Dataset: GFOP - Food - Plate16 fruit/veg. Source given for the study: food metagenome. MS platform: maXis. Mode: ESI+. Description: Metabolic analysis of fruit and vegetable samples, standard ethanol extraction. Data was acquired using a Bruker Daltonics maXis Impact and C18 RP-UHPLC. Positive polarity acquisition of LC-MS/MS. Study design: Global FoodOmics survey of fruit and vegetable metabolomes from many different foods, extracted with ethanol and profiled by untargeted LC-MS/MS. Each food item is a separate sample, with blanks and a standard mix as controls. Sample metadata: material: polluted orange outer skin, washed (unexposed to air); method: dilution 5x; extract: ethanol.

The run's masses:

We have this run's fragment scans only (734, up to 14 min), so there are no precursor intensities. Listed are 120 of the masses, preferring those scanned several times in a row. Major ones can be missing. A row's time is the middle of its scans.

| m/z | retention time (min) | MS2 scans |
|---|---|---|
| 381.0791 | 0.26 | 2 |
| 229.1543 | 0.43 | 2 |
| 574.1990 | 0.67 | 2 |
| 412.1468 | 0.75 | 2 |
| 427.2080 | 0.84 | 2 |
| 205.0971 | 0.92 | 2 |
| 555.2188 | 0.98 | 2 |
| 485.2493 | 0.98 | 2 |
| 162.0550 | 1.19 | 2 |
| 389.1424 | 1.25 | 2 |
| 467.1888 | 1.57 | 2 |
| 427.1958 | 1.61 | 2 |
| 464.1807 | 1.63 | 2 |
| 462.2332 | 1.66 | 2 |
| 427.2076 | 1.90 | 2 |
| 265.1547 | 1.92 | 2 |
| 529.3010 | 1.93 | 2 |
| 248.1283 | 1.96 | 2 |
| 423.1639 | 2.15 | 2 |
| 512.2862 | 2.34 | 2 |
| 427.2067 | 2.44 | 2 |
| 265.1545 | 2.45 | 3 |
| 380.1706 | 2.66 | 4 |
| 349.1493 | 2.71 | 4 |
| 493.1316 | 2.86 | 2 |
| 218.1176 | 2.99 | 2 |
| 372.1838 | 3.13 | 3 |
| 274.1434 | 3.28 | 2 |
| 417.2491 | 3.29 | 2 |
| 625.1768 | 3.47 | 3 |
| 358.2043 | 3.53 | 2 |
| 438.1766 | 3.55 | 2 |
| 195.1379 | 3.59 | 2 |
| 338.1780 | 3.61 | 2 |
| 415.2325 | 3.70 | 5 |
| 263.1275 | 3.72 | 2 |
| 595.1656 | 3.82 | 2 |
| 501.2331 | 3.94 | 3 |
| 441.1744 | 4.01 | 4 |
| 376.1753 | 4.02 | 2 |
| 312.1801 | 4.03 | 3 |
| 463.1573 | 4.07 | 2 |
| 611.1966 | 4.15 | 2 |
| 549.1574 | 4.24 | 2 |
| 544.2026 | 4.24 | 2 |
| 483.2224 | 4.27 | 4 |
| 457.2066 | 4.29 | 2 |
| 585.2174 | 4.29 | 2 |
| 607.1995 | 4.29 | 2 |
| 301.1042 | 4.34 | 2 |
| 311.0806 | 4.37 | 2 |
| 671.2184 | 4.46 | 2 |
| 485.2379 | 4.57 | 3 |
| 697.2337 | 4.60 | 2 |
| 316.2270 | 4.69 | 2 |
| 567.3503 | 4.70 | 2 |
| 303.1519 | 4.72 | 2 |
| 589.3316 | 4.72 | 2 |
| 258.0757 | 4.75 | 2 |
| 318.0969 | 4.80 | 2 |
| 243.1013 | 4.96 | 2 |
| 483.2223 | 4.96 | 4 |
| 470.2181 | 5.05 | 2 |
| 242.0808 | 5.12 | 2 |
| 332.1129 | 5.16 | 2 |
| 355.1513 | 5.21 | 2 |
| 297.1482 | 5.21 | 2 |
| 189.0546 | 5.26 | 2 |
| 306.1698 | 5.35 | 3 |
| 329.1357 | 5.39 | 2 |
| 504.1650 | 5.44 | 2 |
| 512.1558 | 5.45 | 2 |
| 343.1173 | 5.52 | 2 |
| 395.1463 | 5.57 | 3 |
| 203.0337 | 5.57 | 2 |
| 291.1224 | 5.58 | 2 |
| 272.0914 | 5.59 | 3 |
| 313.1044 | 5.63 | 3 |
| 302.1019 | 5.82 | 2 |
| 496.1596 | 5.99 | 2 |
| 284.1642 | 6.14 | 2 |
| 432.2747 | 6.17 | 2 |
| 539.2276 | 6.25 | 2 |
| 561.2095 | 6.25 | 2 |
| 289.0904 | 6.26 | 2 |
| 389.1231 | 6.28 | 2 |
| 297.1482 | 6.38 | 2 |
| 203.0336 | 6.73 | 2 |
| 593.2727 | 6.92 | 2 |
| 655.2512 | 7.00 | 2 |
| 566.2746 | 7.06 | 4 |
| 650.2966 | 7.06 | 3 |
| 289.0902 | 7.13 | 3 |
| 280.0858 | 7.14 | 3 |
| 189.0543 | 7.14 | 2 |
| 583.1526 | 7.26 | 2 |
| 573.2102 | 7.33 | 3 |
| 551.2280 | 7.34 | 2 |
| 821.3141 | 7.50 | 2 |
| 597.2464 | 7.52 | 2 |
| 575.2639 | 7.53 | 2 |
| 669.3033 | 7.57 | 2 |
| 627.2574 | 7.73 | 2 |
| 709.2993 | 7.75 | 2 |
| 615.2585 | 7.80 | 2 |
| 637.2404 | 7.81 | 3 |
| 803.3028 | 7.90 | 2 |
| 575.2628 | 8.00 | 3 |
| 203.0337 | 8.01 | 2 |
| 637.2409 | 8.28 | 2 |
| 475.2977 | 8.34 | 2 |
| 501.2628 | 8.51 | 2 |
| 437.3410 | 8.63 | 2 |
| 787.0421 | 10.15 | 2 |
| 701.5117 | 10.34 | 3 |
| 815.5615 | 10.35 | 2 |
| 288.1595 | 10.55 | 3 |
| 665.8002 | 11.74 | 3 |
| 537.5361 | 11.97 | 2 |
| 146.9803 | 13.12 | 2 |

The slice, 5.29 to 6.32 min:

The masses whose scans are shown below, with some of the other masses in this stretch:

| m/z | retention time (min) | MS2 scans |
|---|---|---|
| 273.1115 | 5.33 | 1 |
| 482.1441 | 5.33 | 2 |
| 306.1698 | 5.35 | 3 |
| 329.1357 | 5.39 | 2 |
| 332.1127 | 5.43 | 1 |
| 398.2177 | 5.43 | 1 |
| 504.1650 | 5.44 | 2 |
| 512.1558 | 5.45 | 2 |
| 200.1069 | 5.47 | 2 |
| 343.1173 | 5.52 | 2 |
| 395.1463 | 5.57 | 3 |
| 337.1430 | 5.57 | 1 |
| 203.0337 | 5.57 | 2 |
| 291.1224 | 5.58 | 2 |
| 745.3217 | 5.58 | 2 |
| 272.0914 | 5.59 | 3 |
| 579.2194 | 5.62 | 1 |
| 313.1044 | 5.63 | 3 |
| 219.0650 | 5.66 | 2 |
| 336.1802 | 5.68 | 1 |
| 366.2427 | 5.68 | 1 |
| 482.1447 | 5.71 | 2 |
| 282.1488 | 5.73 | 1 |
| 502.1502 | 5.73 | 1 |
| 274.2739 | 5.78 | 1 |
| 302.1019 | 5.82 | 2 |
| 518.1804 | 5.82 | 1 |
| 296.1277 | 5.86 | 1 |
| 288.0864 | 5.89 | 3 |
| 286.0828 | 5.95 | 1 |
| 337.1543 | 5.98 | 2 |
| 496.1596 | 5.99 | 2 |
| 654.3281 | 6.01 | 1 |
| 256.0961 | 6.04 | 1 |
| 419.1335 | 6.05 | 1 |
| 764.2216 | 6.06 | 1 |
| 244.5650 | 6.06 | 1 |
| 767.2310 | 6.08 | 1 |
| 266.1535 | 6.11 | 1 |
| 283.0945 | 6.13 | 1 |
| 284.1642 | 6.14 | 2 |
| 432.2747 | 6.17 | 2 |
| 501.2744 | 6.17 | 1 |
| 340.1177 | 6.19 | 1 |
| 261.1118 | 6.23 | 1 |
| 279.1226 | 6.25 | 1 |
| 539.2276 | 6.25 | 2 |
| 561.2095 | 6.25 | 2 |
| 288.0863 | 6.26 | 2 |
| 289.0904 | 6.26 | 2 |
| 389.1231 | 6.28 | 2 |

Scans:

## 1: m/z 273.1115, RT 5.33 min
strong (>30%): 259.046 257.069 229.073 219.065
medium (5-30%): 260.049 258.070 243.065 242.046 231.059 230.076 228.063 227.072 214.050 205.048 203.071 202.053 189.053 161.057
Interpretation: The ion is C16H17O4+. This scan alone may not settle the call.

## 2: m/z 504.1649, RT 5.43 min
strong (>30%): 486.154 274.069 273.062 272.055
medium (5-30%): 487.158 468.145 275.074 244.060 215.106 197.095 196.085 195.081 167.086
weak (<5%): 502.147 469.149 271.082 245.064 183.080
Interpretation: Neutral losses: H2O to 486.154, 2 H2O to 468.145.

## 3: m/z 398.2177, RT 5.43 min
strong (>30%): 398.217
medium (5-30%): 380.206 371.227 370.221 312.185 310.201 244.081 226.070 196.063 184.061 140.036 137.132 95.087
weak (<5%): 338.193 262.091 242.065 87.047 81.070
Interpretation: Low-mass fragments fit 137.132 C10H17+, 81.070 C6H9+.

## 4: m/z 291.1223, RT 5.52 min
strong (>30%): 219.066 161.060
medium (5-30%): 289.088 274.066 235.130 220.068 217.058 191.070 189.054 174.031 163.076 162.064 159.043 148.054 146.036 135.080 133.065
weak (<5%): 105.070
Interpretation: C16H19O5+; most likely C16H18O5 as [M+H]+. No structure assigned.
Annotated peaks:
105.070 = C8H9+
133.065 = C9H9O+
135.080 = C9H11O+
146.036 = C9H6O2+•
159.043 = C10H7O2+
161.060 = C10H9O2+
163.076 = C10H11O2+
174.031 = C10H6O3+•
189.054 = C11H9O3+
191.070 = C11H11O3+
219.066 = C12H11O4+ loss of C4H8O

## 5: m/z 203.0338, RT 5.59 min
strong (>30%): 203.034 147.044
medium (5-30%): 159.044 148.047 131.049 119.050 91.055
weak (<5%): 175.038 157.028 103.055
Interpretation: The ion is C11H7O4+. Class: Coumarins and derivatives.
Annotated peaks:
119.050 = C8H7O+ loss of C3O3
131.049 = C9H7O+ loss of C2O3
147.044 = C9H7O2+ loss of C2O2
159.044 = C10H7O2+ loss of CO2
203.034 = C11H7O4+ (precursor)

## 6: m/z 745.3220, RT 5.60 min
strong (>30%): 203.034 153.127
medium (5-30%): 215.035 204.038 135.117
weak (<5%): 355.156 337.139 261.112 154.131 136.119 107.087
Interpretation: The ion is C42H49O12+.
Annotated peaks:
135.117 = C10H15+
153.127 = C10H17O+
203.034 = C11H7O4+
215.035 = C12H7O4+

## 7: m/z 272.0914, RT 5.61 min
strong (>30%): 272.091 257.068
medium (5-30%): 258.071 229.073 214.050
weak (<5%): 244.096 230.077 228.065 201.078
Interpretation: C15H14NO4+; most likely C15H13NO4 as [M+H]+. No structure assigned.
Chance of each structure for C15H13NO4 [M+H]+:
6,8-dimethoxy-3-methyl-9H-carbazole-1,4-dione, COc1cc(OC)c2[nH]c3c(c2c1)C(=O)C(C)=CC3=O 10%
5,7-dimethoxy-3-methyl-9H-carbazole-1,4-dione, COc1cc(OC)c2c3c([nH]c2c1)C(=O)C=C(C)C3=O 7%
3,6-dimethoxy-2-methyl-9H-carbazole-1,4-dione, COC1=C(C)C(=O)c2[nH]c3ccc(OC)cc3c2C1=O 4%
8-hydroxy-3,7-dimethoxy-4-methylindeno[1,2-b]pyridin-5-one, COc1cc2c(cc1O)-c1ncc(OC)c(C)c1C2=O 3%
not listed 76%
Annotated peaks:
214.050 = C12H8NO3+ loss of C3H6O
229.073 = C13H11NO3+•
244.096 = C14H14NO3+ loss of CO
257.068 = C14H11NO4+•
272.091 = C15H14NO4+ (precursor)

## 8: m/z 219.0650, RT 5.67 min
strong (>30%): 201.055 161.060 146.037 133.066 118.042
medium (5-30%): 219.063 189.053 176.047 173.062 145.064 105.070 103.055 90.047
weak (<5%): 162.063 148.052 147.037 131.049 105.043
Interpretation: The ion is C12H11O4+.
Chance of each structure for C12H12O5 [M+H-H2O]+:
Murrayacarpin B, COc1cc(OC)c2ccc(=O)oc2c1CO 6%
COc1cc(C=C(C)C(=O)O)cc2c1OCO2 5%
not listed 89%
Annotated peaks:
103.055 = C8H7+
105.070 = C8H9+
118.042 = C8H6O+•
131.049 = C9H7O+ loss of C3H4O3
133.066 = C9H9O+ loss of C3H2O3
145.064 = C10H9O+ loss of C2H2O3
146.037 = C9H6O2+•
161.060 = C10H9O2+ loss of C2H2O2
201.055 = C12H9O3+ loss of H2O
219.063 = C12H11O4+ (precursor)

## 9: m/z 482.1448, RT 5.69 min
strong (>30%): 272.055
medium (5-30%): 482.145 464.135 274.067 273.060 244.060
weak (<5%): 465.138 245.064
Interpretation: The ion is C25H24NO9+. Class: Benzodioxanes.
Annotated peaks:
244.060 = C13H10NO4+
272.055 = C14H10NO5+
464.135 = C25H22NO8+ loss of H2O
482.145 = C25H24NO9+ (precursor)

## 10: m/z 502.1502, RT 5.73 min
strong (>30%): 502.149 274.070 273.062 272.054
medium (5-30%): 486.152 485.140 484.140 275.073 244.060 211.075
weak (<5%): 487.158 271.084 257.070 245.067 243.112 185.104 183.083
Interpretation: Candidate ion formulas, none certain: C20H28N3O10S+ 0.08. Neutral losses: H2O to 484.140.

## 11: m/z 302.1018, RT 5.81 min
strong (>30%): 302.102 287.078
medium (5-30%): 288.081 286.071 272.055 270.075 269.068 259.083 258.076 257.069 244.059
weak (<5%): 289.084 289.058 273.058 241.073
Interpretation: C16H16NO5+; most likely C16H15NO5 as [M+H]+. No structure assigned.
Chance of each structure for C16H15NO5 [M+H]+:
Citpressine I, COc1cc(O)c2c(=O)c3ccc(O)c(OC)c3n(C)c2c1 32%
grandisine I, COc1cc(O)c2c(=O)c3ccc(OC)c(O)c3n(C)c2c1 9%
not listed 59%
Annotated peaks:
258.076 = C14H12NO4+ loss of C2H4O
269.068 = C15H11NO4+•
272.055 = C14H10NO5+ loss of C2H6
286.071 = C15H12NO5+ loss of CH4
287.078 = C15H13NO5+•
302.102 = C16H16NO5+ (precursor)

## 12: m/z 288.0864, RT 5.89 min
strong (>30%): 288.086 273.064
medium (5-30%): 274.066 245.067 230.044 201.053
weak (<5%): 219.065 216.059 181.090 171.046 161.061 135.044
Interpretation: C15H14NO5+; most likely C15H13NO5 as [M+H]+. No structure assigned.
Annotated peaks:
135.044 = C8H7O2+
219.065 = C12H11O4+ loss of C3H3NO
230.044 = C12H8NO4+ loss of C3H6O
273.064 = C14H11NO5+•
288.086 = C15H14NO5+ (precursor)

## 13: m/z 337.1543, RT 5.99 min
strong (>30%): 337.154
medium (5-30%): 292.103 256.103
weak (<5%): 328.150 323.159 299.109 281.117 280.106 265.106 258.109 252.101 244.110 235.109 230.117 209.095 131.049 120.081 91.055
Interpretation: Low-mass fragments fit 120.081 C8H10N+. Possible markers: 120.081 (phenylalanine immonium).

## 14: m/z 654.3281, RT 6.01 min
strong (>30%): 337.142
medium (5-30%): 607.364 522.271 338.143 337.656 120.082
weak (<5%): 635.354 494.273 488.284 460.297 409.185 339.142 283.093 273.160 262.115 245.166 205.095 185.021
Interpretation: Tentative composition C37H44N5O6+.
Annotated peaks:
120.082 = C8H10N+
273.160 = C16H21N2O2+
283.093 = C12H15N2O6+
337.142 = C19H19N3O3+•
522.271 = C28H36N5O5+

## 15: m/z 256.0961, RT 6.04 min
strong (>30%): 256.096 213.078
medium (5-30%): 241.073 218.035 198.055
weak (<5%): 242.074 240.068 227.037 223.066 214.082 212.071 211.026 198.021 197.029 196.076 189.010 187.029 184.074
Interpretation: Candidate ion formulas, none certain: C15H14NO3+ 0.85. The first would be C15H13NO3 as [M+H]+. Under C15H14NO3+: fragment formulas: 212.071 C13H10NO2+, 198.055 C12H8NO2+, 196.076 C13H10NO+.

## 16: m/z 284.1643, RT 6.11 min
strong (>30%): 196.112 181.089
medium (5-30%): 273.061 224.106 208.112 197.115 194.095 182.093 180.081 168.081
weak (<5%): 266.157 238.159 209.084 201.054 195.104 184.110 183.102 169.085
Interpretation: C18H22NO2+; most likely C18H21NO2 as [M+H]+. No structure assigned.
Annotated peaks:
168.081 = C12H10N+
180.081 = C13H10N+
181.089 = C13H11N+•
196.112 = C14H14N+ loss of C4H8O2
208.112 = C15H14N+ loss of C3H8O2
224.106 = C15H14NO+ loss of C3H8O

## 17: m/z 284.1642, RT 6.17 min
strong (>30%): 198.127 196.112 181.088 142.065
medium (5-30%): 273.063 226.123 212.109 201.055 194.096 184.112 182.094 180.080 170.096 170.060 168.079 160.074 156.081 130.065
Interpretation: The ion is C18H22NO2+. Another ion of the same compound would help confirm this.
Annotated peaks:
130.065 = C9H8N+
142.065 = C10H8N+
156.081 = C11H10N+
170.060 = C11H8NO+
170.096 = C12H12N+
180.080 = C13H10N+
181.088 = C13H11N+•
184.112 = C13H14N+
194.096 = C14H12N+ loss of C4H10O2
196.112 = C14H14N+ loss of C4H8O2
198.127 = C14H16N+ loss of C4H6O2
226.123 = C15H16NO+ loss of C3H6O

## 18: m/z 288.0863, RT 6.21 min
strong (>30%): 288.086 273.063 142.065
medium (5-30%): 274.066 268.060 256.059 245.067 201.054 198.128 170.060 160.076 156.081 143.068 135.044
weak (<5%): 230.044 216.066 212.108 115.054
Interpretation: C15H14NO5+; most likely C15H13NO5 as [M+H]+. No structure assigned.
Annotated peaks:
115.054 = C9H7+
135.044 = C8H7O2+
142.065 = C10H8N+
156.081 = C11H10N+
160.076 = C10H10NO+
170.060 = C11H8NO+
201.054 = C12H9O3+ loss of C3H5NO2
216.066 = C12H10NO3+ loss of C3H4O2
273.063 = C14H11NO5+•
288.086 = C15H14NO5+ (precursor)

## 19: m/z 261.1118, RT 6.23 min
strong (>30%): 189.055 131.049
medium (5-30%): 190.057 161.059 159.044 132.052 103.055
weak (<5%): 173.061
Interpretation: The ion is C15H17O4+.
Annotated peaks:
131.049 = C9H7O+
159.044 = C10H7O2+
161.059 = C10H9O2+
189.055 = C11H9O3+ loss of C4H8O

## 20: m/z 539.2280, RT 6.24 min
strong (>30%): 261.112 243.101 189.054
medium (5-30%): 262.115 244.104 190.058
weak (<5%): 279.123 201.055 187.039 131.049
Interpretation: Tentative composition C30H35O9+.
Chance of each structure for C30H34O9 [M+H]+:
COc1ccc2ccc(=O)oc2c1CC(OC(Cc1c(OC)ccc2ccc(=O)oc12)C(C)(C)O)C(C)(C)O (in silico) 11%
COc1ccc2c(c1CC(O)C(C)(C)O)OC1(C=C2)OC(Cc2c(OC)ccc3ccc(=O)oc23)C(C)(C)O1 6%
not listed 83%
Annotated peaks:
189.054 = C11H9O3+
243.101 = C15H15O3+
261.112 = C15H17O4+

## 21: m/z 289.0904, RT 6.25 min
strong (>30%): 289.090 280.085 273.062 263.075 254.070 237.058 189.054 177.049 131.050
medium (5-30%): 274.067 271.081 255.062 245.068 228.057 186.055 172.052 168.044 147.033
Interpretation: Tentative composition C15H14NO5+. The selected precursor is its M+1 isotope peak.

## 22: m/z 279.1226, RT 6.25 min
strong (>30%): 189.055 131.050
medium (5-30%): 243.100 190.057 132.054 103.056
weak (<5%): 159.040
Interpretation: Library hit: Meranzin; C15H18O5; [M+H]+; c1(CC(O)C(C)(C)O)c(OC)ccc2ccc(=O)oc12.
Annotated peaks:
131.050 = C9H7O+
189.055 = C11H9O3+ from *Cc1c(OC)ccc2ccc(=O)oc12

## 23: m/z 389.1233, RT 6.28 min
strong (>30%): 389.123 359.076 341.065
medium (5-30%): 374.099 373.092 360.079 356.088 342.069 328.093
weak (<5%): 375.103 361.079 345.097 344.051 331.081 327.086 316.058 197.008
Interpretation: Putatively 5-Demethylnobiletin (C20H20O8, [M+H]+): COc1ccc(-c2cc(=O)c3c(O)c(OC)c(OC)c(OC)c3o2)cc1OC. (Flavonoids).
Annotated peaks:
197.008 = C8H5O6+
327.086 = C18H15O6+ loss of C2H6O2
331.081 = C17H15O7+ loss of C3H6O
341.065 = C18H13O7+
345.097 = C18H17O7+ loss of C2H4O
359.076 = C18H15O8+ loss of C2H6
373.092 = C19H17O8+ loss of CH4
374.099 = C19H18O8+•
389.123 = C20H21O8+ (precursor)

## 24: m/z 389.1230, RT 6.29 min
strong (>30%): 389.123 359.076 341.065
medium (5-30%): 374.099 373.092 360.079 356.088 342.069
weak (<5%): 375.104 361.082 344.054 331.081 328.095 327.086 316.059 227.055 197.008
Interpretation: C20H20O8, seen as [M+H]+. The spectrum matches 5-Demethylnobiletin, COc1ccc(-c2cc(=O)c3c(O)c(OC)c(OC)c(OC)c3o2)cc1OC (MSI level 2). Class: Flavonoids.
Annotated peaks:
197.008 = C8H5O6+
227.055 = C10H11O6+
327.086 = C18H15O6+ loss of C2H6O2
331.081 = C17H15O7+ loss of C3H6O
341.065 = C18H13O7+
359.076 = C18H15O8+ loss of C2H6
373.092 = C19H17O8+ loss of CH4
374.099 = C19H18O8+•
389.123 = C20H21O8+ (precursor)

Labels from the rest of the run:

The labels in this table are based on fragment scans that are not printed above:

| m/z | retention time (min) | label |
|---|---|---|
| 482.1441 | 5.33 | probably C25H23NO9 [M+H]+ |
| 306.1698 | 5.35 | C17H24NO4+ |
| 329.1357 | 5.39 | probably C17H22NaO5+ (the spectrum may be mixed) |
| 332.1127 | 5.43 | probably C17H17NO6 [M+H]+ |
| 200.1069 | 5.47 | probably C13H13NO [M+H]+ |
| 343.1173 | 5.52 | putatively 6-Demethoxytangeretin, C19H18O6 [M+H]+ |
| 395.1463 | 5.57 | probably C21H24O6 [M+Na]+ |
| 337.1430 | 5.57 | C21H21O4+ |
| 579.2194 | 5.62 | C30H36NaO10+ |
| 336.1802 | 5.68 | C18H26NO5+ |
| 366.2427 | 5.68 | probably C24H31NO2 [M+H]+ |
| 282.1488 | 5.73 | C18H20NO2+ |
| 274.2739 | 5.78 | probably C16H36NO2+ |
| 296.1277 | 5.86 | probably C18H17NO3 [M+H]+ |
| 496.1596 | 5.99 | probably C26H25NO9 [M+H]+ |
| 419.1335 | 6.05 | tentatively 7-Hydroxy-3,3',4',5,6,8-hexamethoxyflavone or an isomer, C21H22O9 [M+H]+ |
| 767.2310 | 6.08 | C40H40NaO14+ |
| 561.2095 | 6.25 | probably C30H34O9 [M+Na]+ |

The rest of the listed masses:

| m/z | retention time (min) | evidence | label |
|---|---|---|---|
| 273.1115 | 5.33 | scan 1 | probably C16H17O4+ |
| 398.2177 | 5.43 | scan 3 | not assigned |
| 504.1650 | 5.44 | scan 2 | not assigned |
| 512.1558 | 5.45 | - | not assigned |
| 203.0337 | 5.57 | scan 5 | C11H7O4+ |
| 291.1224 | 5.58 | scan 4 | probably C16H18O5 [M+H]+ |
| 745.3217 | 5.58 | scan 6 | C42H49O12+ |
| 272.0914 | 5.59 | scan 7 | probably C15H13NO4 [M+H]+ |
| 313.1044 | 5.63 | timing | probably [M+Na]+ of the molecule that gives 291.1224 (C16H18O5) |
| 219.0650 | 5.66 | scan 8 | C12H11O4+ |
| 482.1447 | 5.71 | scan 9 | C25H24NO9+ |
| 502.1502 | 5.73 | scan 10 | not assigned |
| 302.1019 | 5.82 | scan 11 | probably C16H15NO5 [M+H]+ |
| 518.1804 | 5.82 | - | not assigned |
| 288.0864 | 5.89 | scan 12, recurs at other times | probably C15H13NO5 [M+H]+ (perhaps background, or a peak's tail) |
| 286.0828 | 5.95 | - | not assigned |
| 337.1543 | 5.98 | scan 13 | not assigned |
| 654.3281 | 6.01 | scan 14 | tentatively C37H44N5O6+ |
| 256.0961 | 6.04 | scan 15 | not assigned |
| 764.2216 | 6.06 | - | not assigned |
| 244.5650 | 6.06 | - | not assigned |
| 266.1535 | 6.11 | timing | probably [M+H-H2O]+ of the molecule that gives 284.1642 (C18H21NO2) |
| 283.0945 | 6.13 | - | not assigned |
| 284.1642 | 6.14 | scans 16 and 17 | probably C18H21NO2 [M+H]+ |
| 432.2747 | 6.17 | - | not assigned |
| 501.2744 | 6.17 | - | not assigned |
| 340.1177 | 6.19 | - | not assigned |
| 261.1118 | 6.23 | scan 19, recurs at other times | C15H17O4+ (perhaps background, or a peak's tail) |
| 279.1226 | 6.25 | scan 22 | putatively Meranzin, C15H18O5 [M+H]+ |
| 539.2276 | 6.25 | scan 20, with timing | probably [M+H]+ of the molecule that gives 561.2095 (C30H34O9) |
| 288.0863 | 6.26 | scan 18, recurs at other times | probably C15H13NO5 [M+H]+ (perhaps background, or a peak's tail) |
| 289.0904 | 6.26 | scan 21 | perhaps an isotope peak of C15H14NO5+ |
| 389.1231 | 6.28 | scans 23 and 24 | putatively 5-Demethylnobiletin, C20H20O8 [M+H]+ |

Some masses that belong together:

- At 5.58 min, 2 masses probably come from one molecule, C16H18O5: 291.1224 [M+H]+ and 313.1044 [M+Na]+.
- At 6.14 min, 2 masses probably come from one molecule, C18H21NO2: 284.1642 [M+H]+ and 266.1535 [M+H-H2O]+.
- At 6.25 min, 2 masses probably come from one molecule, C30H34O9: 561.2095 [M+Na]+ and 539.2276 [M+H]+.